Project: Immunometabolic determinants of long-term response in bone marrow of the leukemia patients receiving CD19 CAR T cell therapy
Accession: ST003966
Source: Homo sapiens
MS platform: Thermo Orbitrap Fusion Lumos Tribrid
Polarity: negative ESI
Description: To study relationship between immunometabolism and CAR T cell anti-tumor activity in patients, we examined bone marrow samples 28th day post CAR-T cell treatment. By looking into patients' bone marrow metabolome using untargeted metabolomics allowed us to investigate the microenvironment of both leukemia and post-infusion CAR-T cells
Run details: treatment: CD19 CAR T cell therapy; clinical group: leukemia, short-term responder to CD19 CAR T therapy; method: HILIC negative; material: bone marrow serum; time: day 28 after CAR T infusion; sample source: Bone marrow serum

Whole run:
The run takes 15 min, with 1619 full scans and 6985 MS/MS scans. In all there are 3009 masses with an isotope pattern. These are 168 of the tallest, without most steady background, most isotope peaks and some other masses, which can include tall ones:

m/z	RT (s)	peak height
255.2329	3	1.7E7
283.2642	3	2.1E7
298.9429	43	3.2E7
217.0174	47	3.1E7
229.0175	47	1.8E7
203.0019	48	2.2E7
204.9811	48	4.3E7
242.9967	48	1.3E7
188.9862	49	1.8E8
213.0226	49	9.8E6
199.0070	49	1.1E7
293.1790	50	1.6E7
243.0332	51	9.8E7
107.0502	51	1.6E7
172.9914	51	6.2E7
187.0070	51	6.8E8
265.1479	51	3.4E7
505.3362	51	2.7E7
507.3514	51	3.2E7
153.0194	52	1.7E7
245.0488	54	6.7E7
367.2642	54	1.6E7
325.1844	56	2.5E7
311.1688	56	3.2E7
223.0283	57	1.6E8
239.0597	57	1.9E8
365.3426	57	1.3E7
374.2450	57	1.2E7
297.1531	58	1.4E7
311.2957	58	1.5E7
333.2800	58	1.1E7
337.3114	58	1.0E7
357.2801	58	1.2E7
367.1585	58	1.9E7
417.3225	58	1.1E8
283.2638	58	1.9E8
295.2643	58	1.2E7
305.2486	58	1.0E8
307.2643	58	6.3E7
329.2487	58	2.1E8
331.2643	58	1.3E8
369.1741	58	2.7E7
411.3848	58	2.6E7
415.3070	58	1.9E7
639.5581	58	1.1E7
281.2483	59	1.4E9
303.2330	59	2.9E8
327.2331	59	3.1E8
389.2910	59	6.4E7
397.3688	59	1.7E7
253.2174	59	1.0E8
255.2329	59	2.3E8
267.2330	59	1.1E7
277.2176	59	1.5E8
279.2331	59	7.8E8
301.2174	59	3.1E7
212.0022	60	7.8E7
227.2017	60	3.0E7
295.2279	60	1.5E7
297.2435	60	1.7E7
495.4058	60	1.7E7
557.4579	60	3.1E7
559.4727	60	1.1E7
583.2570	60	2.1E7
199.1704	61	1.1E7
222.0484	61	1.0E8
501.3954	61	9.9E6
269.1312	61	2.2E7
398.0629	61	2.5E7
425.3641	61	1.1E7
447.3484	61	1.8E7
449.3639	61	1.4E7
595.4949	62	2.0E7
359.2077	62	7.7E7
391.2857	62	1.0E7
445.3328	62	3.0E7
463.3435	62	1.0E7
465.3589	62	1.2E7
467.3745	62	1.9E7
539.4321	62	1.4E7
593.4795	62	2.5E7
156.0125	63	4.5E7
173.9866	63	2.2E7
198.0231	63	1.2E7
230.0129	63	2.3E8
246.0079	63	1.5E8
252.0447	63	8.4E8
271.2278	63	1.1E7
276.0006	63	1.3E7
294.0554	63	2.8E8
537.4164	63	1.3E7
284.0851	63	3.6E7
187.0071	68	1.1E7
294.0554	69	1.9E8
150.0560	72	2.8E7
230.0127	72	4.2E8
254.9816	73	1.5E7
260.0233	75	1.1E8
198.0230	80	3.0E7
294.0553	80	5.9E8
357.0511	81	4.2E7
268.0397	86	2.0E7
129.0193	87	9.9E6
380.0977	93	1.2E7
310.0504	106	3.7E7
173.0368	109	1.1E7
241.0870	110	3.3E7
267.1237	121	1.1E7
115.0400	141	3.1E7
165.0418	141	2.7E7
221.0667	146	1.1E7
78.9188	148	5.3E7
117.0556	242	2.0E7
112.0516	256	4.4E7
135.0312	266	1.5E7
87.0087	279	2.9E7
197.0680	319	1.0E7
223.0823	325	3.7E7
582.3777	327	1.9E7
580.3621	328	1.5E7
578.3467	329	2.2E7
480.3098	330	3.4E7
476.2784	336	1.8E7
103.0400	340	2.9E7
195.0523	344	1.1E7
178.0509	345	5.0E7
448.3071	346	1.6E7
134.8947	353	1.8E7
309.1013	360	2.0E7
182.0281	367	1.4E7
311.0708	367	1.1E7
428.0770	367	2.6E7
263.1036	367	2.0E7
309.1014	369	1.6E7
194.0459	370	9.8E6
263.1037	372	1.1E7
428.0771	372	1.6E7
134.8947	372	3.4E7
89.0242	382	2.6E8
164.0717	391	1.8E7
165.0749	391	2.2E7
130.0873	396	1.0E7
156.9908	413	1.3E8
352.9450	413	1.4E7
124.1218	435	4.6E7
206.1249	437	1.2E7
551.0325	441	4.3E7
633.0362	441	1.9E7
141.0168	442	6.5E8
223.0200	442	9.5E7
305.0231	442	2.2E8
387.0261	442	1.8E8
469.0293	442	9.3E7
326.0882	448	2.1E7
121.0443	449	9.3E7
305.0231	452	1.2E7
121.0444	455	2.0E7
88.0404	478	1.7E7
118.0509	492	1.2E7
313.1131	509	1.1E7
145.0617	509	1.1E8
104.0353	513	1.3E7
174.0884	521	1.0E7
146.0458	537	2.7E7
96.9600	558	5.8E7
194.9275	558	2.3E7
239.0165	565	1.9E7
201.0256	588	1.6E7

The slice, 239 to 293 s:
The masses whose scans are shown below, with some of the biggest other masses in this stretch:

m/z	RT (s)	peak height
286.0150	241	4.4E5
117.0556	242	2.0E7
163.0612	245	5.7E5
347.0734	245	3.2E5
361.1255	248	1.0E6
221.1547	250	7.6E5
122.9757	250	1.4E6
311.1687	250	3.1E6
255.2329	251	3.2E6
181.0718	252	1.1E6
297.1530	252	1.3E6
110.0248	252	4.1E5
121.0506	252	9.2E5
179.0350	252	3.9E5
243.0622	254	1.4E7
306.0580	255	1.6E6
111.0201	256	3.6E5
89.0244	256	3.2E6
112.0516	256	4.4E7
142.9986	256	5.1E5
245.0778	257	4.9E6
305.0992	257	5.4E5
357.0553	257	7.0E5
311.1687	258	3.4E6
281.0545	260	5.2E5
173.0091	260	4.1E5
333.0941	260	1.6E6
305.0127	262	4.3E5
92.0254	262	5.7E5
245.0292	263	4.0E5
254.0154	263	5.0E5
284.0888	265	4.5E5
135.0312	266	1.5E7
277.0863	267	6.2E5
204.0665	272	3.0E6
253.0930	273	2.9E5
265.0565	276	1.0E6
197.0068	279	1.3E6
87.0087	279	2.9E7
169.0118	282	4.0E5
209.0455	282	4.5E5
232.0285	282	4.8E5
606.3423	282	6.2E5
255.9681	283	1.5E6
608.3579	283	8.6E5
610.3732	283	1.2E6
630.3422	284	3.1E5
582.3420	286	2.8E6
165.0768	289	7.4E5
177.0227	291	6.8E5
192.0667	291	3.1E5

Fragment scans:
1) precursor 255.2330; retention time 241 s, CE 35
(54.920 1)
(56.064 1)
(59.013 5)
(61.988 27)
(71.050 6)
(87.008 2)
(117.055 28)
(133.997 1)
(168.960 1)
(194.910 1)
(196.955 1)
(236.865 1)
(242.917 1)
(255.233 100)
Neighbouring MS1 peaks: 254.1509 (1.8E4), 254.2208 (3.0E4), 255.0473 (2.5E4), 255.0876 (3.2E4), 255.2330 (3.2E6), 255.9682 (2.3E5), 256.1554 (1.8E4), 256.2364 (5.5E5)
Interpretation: Ion formula C16H31O2-; adduct and structure open. Possibly formed in the source.

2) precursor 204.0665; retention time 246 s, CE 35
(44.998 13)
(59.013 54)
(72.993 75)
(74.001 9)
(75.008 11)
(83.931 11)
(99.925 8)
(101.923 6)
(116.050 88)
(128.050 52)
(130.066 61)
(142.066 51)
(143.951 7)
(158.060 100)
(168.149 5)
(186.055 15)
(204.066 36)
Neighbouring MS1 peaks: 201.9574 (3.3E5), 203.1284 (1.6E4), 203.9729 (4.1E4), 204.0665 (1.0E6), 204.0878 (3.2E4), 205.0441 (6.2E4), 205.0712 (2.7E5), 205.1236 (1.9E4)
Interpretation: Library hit: Indolelactic acid; C11H11NO3; [M-H]-; O=C(O)C(O)Cc1c[nH]c2ccccc12.
Peak formulas, by exact mass: 44.998 = CHO2- | 72.993 = C2HO3- | 75.008 = C2H3O3- | 116.050 = C8H6N- (*c1c[nH]c2ccccc12) | 128.050 = C9H6N- (*Cc1c[nH]c2ccccc12) | 130.066 = C9H8N- (*Cc1c[nH]c2ccccc12) | 142.066 = C10H8N- (CH2O3 lost) | 158.060 = C10H8NO- (CH2O2 lost) | 186.055 = C11H8NO2- (H2O lost) | 204.066 = precursor

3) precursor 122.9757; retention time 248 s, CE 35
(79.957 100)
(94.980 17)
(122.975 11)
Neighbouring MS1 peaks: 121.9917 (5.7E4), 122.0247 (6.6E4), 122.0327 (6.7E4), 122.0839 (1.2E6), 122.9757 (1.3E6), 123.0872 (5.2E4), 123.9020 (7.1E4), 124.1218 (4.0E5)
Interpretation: C2H3O4S-; most likely C2H4O4S as [M-H]-. No structure assigned. Class: Organic sulfonic acids and derivatives.
Peak formulas, by exact mass: 94.980 = CH3O3S- (CO lost) | 122.975 = precursor
Structure candidates for C2H4O4S [M-H]-, most likely first: Sulfoacetaldehyde, O=CCS(=O)(=O)O, p=0.48 | oxirane-2-sulfonic acid, O=S(=O)(O)C1CO1, p=0.04 | not listed, p=0.48

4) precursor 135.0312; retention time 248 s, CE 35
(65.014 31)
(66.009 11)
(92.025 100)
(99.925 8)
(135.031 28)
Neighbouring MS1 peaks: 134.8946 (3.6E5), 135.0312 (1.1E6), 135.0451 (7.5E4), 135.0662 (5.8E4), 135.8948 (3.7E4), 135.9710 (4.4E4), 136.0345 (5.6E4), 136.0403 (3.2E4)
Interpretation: Ion formula C5H3N4O-; adduct and structure open.
Peak formulas, by exact mass: 65.014 = C3HN2- (C2H2N2O lost) | 92.025 = C4H2N3- (HNCO lost) | 135.031 = precursor

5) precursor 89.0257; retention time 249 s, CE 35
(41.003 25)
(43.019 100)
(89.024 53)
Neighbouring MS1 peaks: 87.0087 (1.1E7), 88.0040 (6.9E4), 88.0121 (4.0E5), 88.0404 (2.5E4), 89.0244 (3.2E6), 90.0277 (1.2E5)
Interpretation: Ion formula C3H5O3-; adduct and structure open.
Peak formulas, by exact mass: 41.003 = C2HO- (CH4O2 lost) | 43.019 = C2H3O- (CH2O2 lost) | 89.024 = precursor

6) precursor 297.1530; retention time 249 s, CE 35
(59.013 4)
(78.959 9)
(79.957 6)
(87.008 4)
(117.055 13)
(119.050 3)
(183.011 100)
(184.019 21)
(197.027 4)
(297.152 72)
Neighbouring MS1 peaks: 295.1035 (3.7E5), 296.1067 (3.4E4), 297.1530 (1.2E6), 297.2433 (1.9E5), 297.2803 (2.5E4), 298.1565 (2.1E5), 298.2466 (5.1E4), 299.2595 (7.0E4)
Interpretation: C16H25O3S-; most likely C16H26O3S as [M-H]-. No structure assigned.
Peak formulas, by exact mass: 59.013 = C2H3O2- | 117.055 = C5H9O3- | 183.011 = C8H7O3S- | 184.019 = C8H8O3S-• | 297.152 = precursor
Structure candidates for C16H26O3S [M-H]-, most likely first: 4-decan-3-ylbenzenesulfonic acid, CCCCCCCC(CC)c1ccc(S(=O)(=O)O)cc1, p=0.11 | 4-decan-2-ylbenzenesulfonic acid, CCCCCCCCC(C)c1ccc(S(=O)(=O)O)cc1, p=0.07 | 4-decylbenzenesulfonic acid, CCCCCCCCCCc1ccc(S(=O)(=O)O)cc1, p=0.05 | 4-decan-5-ylbenzenesulfonic acid, CCCCCC(CCCC)c1ccc(S(=O)(=O)O)cc1, p=0.04 | C10-LAS, CCCCCCC(CCC)c1ccc(S(=O)(=O)O)cc1, p=0.04 | not listed, p=0.69

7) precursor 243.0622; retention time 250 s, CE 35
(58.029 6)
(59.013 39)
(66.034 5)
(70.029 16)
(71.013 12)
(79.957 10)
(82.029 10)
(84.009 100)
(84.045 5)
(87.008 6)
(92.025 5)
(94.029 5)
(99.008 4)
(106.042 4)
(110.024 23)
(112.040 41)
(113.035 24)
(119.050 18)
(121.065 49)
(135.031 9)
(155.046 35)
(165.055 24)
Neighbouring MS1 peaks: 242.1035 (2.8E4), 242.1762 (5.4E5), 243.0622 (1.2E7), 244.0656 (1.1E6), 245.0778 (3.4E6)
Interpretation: Ion formula C9H11N2O6-; adduct and structure open.
Peak formulas, by exact mass: 58.029 = C2H4NO- | 59.013 = C2H3O2- | 66.034 = C4H4N- | 70.029 = C3H4NO- | 71.013 = C3H3O2- | 82.029 = C4H4NO- | 84.009 = C3H2NO2- | 84.045 = C4H6NO- | 87.008 = C3H3O3- | 94.029 = C5H4NO- | 99.008 = C4H3O3- | 110.024 = C5H4NO2- | 112.040 = C5H6NO2- | 113.035 = C4H5N2O2- | 119.050 = C8H7O- | 121.065 = C8H9O- | 155.046 = C6H7N2O3- (C3H4O3 lost)

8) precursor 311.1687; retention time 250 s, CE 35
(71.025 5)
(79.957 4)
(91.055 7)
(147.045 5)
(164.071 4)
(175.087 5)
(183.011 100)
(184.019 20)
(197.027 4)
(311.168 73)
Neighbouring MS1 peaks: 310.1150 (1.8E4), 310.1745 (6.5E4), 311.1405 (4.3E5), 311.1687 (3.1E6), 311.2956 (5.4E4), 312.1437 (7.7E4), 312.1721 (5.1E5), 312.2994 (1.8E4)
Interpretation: C17H27O3S-; most likely C17H28O3S as [M-H]-. No structure assigned. Class: Benzene and substituted derivatives.
Peak formulas, by exact mass: 91.055 = C7H7- | 147.045 = C9H7O2- | 183.011 = C8H7O3S- | 184.019 = C8H8O3S-• | 197.027 = C9H9O3S- | 311.168 = precursor
Structure candidates for C17H28O3S [M-H]-, most likely first: 4-undecan-6-ylbenzenesulfonic acid, CCCCCC(CCCCC)c1ccc(S(=O)(=O)O)cc1, p=0.04 | 4-undecan-2-ylbenzenesulfonic acid, CCCCCCCCCC(C)c1ccc(S(=O)(=O)O)cc1, p=0.04 | 4-undecan-3-ylbenzenesulfonic acid, CCCCCCCCC(CC)c1ccc(S(=O)(=O)O)cc1, p=0.03 | C11-LAS, CCCCCCC(CCCC)c1ccc(S(=O)(=O)O)cc1, p=0.03 | not listed, p=0.86

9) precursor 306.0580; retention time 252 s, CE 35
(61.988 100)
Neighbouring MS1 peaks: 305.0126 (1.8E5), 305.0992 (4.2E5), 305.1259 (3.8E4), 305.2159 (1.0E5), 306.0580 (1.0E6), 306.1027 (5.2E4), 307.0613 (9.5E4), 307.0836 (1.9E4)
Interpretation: Appears at about the same time as scan 7, and together they fit one molecule, C9H12N2O6, as [M-H]- there and [M+NO3]- here. So this ion is probably C9H12N3O9-.

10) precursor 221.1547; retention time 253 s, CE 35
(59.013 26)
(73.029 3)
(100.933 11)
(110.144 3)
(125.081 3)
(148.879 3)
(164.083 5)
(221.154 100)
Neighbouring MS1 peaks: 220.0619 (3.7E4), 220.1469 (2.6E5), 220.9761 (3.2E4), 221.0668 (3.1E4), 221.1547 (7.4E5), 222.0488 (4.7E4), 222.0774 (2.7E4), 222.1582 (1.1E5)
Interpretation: C14H21O2-; most likely C14H22O2 as [M-H]-. No structure assigned.
Peak formulas, by exact mass: 59.013 = C2H3O2- | 73.029 = C3H5O2- | 164.083 = C10H12O2-• | 221.154 = precursor
Structure candidates for C14H22O2 [M-H]-, most likely first: 2,5-Di-tert-butylhydroquinone, CC(C)(C)c1cc(O)c(C(C)(C)C)cc1O, p=0.33 | 2,6-Di-tert-butylhydroquinone, CC(C)(C)c1cc(O)cc(C(C)(C)C)c1O, p=0.14 | not listed, p=0.53

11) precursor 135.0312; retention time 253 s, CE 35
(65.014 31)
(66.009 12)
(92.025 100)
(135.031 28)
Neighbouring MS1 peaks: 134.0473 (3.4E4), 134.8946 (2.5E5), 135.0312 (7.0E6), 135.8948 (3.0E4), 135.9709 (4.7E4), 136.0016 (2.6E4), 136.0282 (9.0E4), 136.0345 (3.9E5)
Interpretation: Ion formula C5H3N4O-; adduct and structure open.
Peak formulas, by exact mass: 65.014 = C3HN2- (C2H2N2O lost) | 92.025 = C4H2N3- (HNCO lost) | 135.031 = precursor

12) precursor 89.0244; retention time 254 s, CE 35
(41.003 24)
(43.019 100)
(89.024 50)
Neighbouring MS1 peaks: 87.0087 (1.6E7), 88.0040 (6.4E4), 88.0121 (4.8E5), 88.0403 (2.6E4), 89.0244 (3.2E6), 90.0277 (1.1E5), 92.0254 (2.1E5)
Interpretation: Ion formula C3H5O3-; adduct and structure open.
Peak formulas, by exact mass: 41.003 = C2HO- (CH4O2 lost) | 43.019 = C2H3O- (CH2O2 lost) | 89.024 = precursor

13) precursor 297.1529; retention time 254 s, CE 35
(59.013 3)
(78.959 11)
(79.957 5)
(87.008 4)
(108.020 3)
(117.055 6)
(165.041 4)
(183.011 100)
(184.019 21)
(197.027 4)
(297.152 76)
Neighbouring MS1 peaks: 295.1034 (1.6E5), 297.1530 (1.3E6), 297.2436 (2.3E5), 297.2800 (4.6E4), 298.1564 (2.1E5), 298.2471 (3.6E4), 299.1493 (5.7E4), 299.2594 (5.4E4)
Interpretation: C16H25O3S-; most likely C16H26O3S as [M-H]-. No structure assigned.
Peak formulas, by exact mass: 87.008 = C3H3O3- | 117.055 = C5H9O3- | 183.011 = C8H7O3S- | 184.019 = C8H8O3S-• | 197.027 = C9H9O3S- | 297.152 = precursor
Structure candidates for C16H26O3S [M-H]-, most likely first: 4-decan-3-ylbenzenesulfonic acid, CCCCCCCC(CC)c1ccc(S(=O)(=O)O)cc1, p=0.11 | 4-decan-2-ylbenzenesulfonic acid, CCCCCCCCC(C)c1ccc(S(=O)(=O)O)cc1, p=0.07 | 4-decylbenzenesulfonic acid, CCCCCCCCCCc1ccc(S(=O)(=O)O)cc1, p=0.05 | 4-decan-5-ylbenzenesulfonic acid, CCCCCC(CCCC)c1ccc(S(=O)(=O)O)cc1, p=0.04 | C10-LAS, CCCCCCC(CCC)c1ccc(S(=O)(=O)O)cc1, p=0.04 | not listed, p=0.69

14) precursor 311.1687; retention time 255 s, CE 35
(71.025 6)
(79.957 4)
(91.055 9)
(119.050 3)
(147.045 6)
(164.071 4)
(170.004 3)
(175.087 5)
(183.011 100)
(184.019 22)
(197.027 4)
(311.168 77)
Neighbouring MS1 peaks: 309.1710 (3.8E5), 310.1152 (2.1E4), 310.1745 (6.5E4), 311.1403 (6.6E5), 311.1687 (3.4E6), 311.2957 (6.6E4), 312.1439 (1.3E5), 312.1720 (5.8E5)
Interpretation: C17H27O3S-; most likely C17H28O3S as [M-H]-. No structure assigned.
Peak formulas, by exact mass: 91.055 = C7H7- | 147.045 = C9H7O2- | 183.011 = C8H7O3S- | 184.019 = C8H8O3S-• | 311.168 = precursor
Structure candidates for C17H28O3S [M-H]-, most likely first: 4-undecan-6-ylbenzenesulfonic acid, CCCCCC(CCCCC)c1ccc(S(=O)(=O)O)cc1, p=0.04 | 4-undecan-2-ylbenzenesulfonic acid, CCCCCCCCCC(C)c1ccc(S(=O)(=O)O)cc1, p=0.04 | 4-undecan-3-ylbenzenesulfonic acid, CCCCCCCCC(CC)c1ccc(S(=O)(=O)O)cc1, p=0.03 | C11-LAS, CCCCCCC(CCCC)c1ccc(S(=O)(=O)O)cc1, p=0.03 | not listed, p=0.86

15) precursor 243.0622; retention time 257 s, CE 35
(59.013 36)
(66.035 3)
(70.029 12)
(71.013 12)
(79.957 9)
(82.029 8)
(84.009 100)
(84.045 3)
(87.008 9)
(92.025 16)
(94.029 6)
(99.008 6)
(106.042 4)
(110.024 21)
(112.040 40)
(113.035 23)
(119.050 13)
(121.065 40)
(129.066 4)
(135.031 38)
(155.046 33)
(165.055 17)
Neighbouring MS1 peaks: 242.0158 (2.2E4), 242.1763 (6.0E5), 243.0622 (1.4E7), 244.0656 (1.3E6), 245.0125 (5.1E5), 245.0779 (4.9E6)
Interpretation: C9H11N2O6-; most likely C9H12N2O6 as [M-H]-. No structure assigned.
Peak formulas, by exact mass: 59.013 = C2H3O2- | 70.029 = C3H4NO- | 71.013 = C3H3O2- | 82.029 = C4H4NO- | 84.009 = C3H2NO2- | 87.008 = C3H3O3- | 94.029 = C5H4NO- | 99.008 = C4H3O3- | 110.024 = C5H4NO2- | 112.040 = C5H6NO2- | 113.035 = C4H5N2O2- | 119.050 = C8H7O- | 121.065 = C8H9O- | 155.046 = C6H7N2O3- (C3H4O3 lost)
Structure candidates for C9H12N2O6 [M-H]-, most likely first: O=CC1OC(N2CCC(=O)NC2=O)C(O)C1O (in silico), p=0.11 | not listed, p=0.89

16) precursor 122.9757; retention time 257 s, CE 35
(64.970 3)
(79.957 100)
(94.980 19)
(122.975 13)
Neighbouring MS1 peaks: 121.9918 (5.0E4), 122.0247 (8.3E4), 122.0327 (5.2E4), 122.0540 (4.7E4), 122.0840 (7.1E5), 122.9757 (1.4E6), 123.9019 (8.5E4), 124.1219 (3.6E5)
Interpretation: C2H3O4S-; most likely C2H4O4S as [M-H]-. No structure assigned. Class: Organic sulfonic acids and derivatives.
Peak formulas, by exact mass: 94.980 = CH3O3S- (CO lost) | 122.975 = precursor
Structure candidates for C2H4O4S [M-H]-, most likely first: Sulfoacetaldehyde, O=CCS(=O)(=O)O, p=0.48 | oxirane-2-sulfonic acid, O=S(=O)(O)C1CO1, p=0.04 | not listed, p=0.48

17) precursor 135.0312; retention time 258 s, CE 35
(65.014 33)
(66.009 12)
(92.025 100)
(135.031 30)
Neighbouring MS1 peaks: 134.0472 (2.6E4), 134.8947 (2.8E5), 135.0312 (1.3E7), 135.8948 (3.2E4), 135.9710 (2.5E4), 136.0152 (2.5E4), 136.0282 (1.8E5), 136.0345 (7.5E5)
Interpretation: Ion formula C5H3N4O-; adduct and structure open.
Peak formulas, by exact mass: 65.014 = C3HN2- (C2H2N2O lost) | 92.025 = C4H2N3- (HNCO lost) | 135.031 = precursor

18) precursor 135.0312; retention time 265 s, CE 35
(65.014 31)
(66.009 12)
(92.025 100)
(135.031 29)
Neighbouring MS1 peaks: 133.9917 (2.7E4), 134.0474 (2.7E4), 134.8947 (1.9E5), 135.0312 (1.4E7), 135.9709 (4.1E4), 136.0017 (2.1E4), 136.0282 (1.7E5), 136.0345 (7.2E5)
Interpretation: Ion formula C5H3N4O-; adduct and structure open.
Peak formulas, by exact mass: 65.014 = C3HN2- (C2H2N2O lost) | 92.025 = C4H2N3- (HNCO lost) | 135.031 = precursor

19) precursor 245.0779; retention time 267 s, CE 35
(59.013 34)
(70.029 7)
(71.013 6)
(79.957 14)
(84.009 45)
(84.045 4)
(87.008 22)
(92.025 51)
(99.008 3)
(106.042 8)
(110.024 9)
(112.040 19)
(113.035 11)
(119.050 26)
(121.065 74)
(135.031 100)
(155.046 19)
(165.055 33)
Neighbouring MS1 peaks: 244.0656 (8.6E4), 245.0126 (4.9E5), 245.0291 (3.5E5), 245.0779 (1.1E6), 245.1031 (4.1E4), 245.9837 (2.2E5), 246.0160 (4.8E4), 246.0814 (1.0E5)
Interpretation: C9H13N2O6-; most likely C9H14N2O6 as [M-H]-. No structure assigned.
Peak formulas, by exact mass: 59.013 = C2H3O2- | 70.029 = C3H4NO- | 71.013 = C3H3O2- | 84.009 = C3H2NO2- | 87.008 = C3H3O3- | 110.024 = C5H4NO2- | 112.040 = C5H6NO2- | 113.035 = C4H5N2O2- | 119.050 = C8H7O- | 121.065 = C8H9O- | 155.046 = C6H7N2O3- (C3H6O3 lost)
Structure candidates for C9H14N2O6 [M-H]-, most likely first: 5,6-Dihydrouridine, O=C1CCN(C2OC(CO)C(O)C2O)C(=O)N1, p=0.40 | not listed, p=0.60

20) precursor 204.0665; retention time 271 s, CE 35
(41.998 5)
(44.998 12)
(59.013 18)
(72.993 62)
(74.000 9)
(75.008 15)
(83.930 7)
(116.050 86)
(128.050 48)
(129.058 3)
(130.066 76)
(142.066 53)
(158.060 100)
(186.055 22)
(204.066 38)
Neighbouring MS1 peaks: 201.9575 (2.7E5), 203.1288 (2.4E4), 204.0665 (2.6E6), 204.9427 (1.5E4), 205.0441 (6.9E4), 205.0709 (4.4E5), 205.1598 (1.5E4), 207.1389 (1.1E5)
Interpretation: C11H11NO3, seen as [M-H]-. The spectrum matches Indolelactic acid, O=C(O)C(O)Cc1c[nH]c2ccccc12 (MSI level 2).
Peak formulas, by exact mass: 44.998 = CHO2- | 72.993 = C2HO3- | 75.008 = C2H3O3- | 116.050 = C8H6N- (*c1c[nH]c2ccccc12) | 128.050 = C9H6N- (*Cc1c[nH]c2ccccc12) | 130.066 = C9H8N- (*Cc1c[nH]c2ccccc12) | 142.066 = C10H8N- (CH2O3 lost) | 158.060 = C10H8NO- (CH2O2 lost) | 186.055 = C11H8NO2- (H2O lost) | 204.066 = precursor

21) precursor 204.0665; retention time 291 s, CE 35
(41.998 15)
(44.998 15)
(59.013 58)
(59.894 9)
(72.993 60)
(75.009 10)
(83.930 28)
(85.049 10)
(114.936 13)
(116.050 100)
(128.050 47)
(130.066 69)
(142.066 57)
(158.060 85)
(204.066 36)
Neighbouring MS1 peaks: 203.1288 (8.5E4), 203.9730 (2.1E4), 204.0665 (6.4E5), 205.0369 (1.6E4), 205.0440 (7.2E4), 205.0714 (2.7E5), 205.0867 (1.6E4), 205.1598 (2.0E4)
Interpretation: C11H11NO3, [M-H]-: Indolelactic acid or an isomer (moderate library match). O=C(O)C(O)Cc1c[nH]c2ccccc12.
Peak formulas, by exact mass: 72.993 = C2HO3- | 116.050 = C8H6N- (C3H4O3 lost) | 128.050 = C9H6N- (C2H4O3 lost) | 130.066 = C9H8N- (C2H2O3 lost) | 142.066 = C10H8N- (CH2O3 lost) | 158.060 = C10H8NO- (CH2O2 lost) | 204.066 = precursor

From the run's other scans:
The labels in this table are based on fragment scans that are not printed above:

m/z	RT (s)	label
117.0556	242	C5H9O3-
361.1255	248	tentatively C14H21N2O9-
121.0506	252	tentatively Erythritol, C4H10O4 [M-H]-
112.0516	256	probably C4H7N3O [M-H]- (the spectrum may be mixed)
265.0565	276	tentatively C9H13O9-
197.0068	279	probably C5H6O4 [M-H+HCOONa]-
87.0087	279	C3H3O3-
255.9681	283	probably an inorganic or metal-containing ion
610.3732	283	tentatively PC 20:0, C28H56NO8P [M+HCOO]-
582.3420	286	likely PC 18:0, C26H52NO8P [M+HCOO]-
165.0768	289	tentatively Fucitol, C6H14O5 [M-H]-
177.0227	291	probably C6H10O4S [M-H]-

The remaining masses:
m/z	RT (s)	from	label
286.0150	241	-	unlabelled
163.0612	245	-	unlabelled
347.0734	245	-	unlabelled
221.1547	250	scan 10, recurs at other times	probably C14H22O2 [M-H]- (perhaps background, or a peak's tail)
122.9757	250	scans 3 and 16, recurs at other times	probably C2H4O4S [M-H]- (perhaps background, or a peak's tail)
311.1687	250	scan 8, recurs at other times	probably C17H28O3S [M-H]- (perhaps background, or a peak's tail)
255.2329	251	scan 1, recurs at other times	probably C16H31O2- (perhaps background, or a peak's tail)
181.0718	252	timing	probably [M+CH3COO]- of the molecule that gives 121.0506 (tentatively Erythritol)
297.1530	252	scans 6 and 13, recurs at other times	probably C16H26O3S [M-H]- (perhaps background, or a peak's tail)
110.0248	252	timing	probably an in-source fragment of the molecule that gives 243.0622 (C9H12N2O6)
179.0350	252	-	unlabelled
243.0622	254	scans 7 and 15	probably C9H12N2O6 [M-H]-
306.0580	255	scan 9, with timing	probably [M+NO3]- of the molecule that gives 243.0622 (C9H12N2O6)
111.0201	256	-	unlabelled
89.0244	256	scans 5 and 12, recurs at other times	C3H5O3- (perhaps background, or a peak's tail)
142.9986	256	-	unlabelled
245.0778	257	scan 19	probably C9H14N2O6 [M-H]-
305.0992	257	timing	probably [M+CH3COO]- of the molecule that gives 245.0778 (C9H14N2O6)
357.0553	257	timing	probably [M+CF3COO]- of the molecule that gives 243.0622 (C9H12N2O6)
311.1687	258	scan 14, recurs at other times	probably C17H28O3S [M-H]- (perhaps background, or a peak's tail)
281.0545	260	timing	probably [M+Cl]- of the molecule that gives 245.0778 (C9H14N2O6)
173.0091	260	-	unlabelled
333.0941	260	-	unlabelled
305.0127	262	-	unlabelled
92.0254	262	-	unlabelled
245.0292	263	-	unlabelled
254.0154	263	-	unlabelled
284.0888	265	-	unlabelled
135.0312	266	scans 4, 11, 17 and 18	C5H3N4O-
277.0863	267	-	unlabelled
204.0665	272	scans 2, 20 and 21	putatively Indolelactic acid, C11H11NO3 [M-H]-
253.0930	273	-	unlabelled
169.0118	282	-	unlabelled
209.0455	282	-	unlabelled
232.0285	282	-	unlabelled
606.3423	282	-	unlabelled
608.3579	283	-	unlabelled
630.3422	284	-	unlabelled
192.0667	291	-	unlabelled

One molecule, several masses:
- At 252 s, 2 masses probably come from one molecule, tentatively Erythritol (C4H10O4): 121.0506 [M-H]- and 181.0718 [M+CH3COO]-.
- At 254 s, 4 masses probably come from one molecule, C9H12N2O6: 243.0622 [M-H]-, 306.0580 [M+NO3]-, 357.0553 [M+CF3COO]- and 110.0248 fragment.
- At 257 s, 3 masses probably come from one molecule, C9H14N2O6: 245.0778 [M-H]-, 305.0992 [M+CH3COO]- and 281.0545 [M+Cl]-.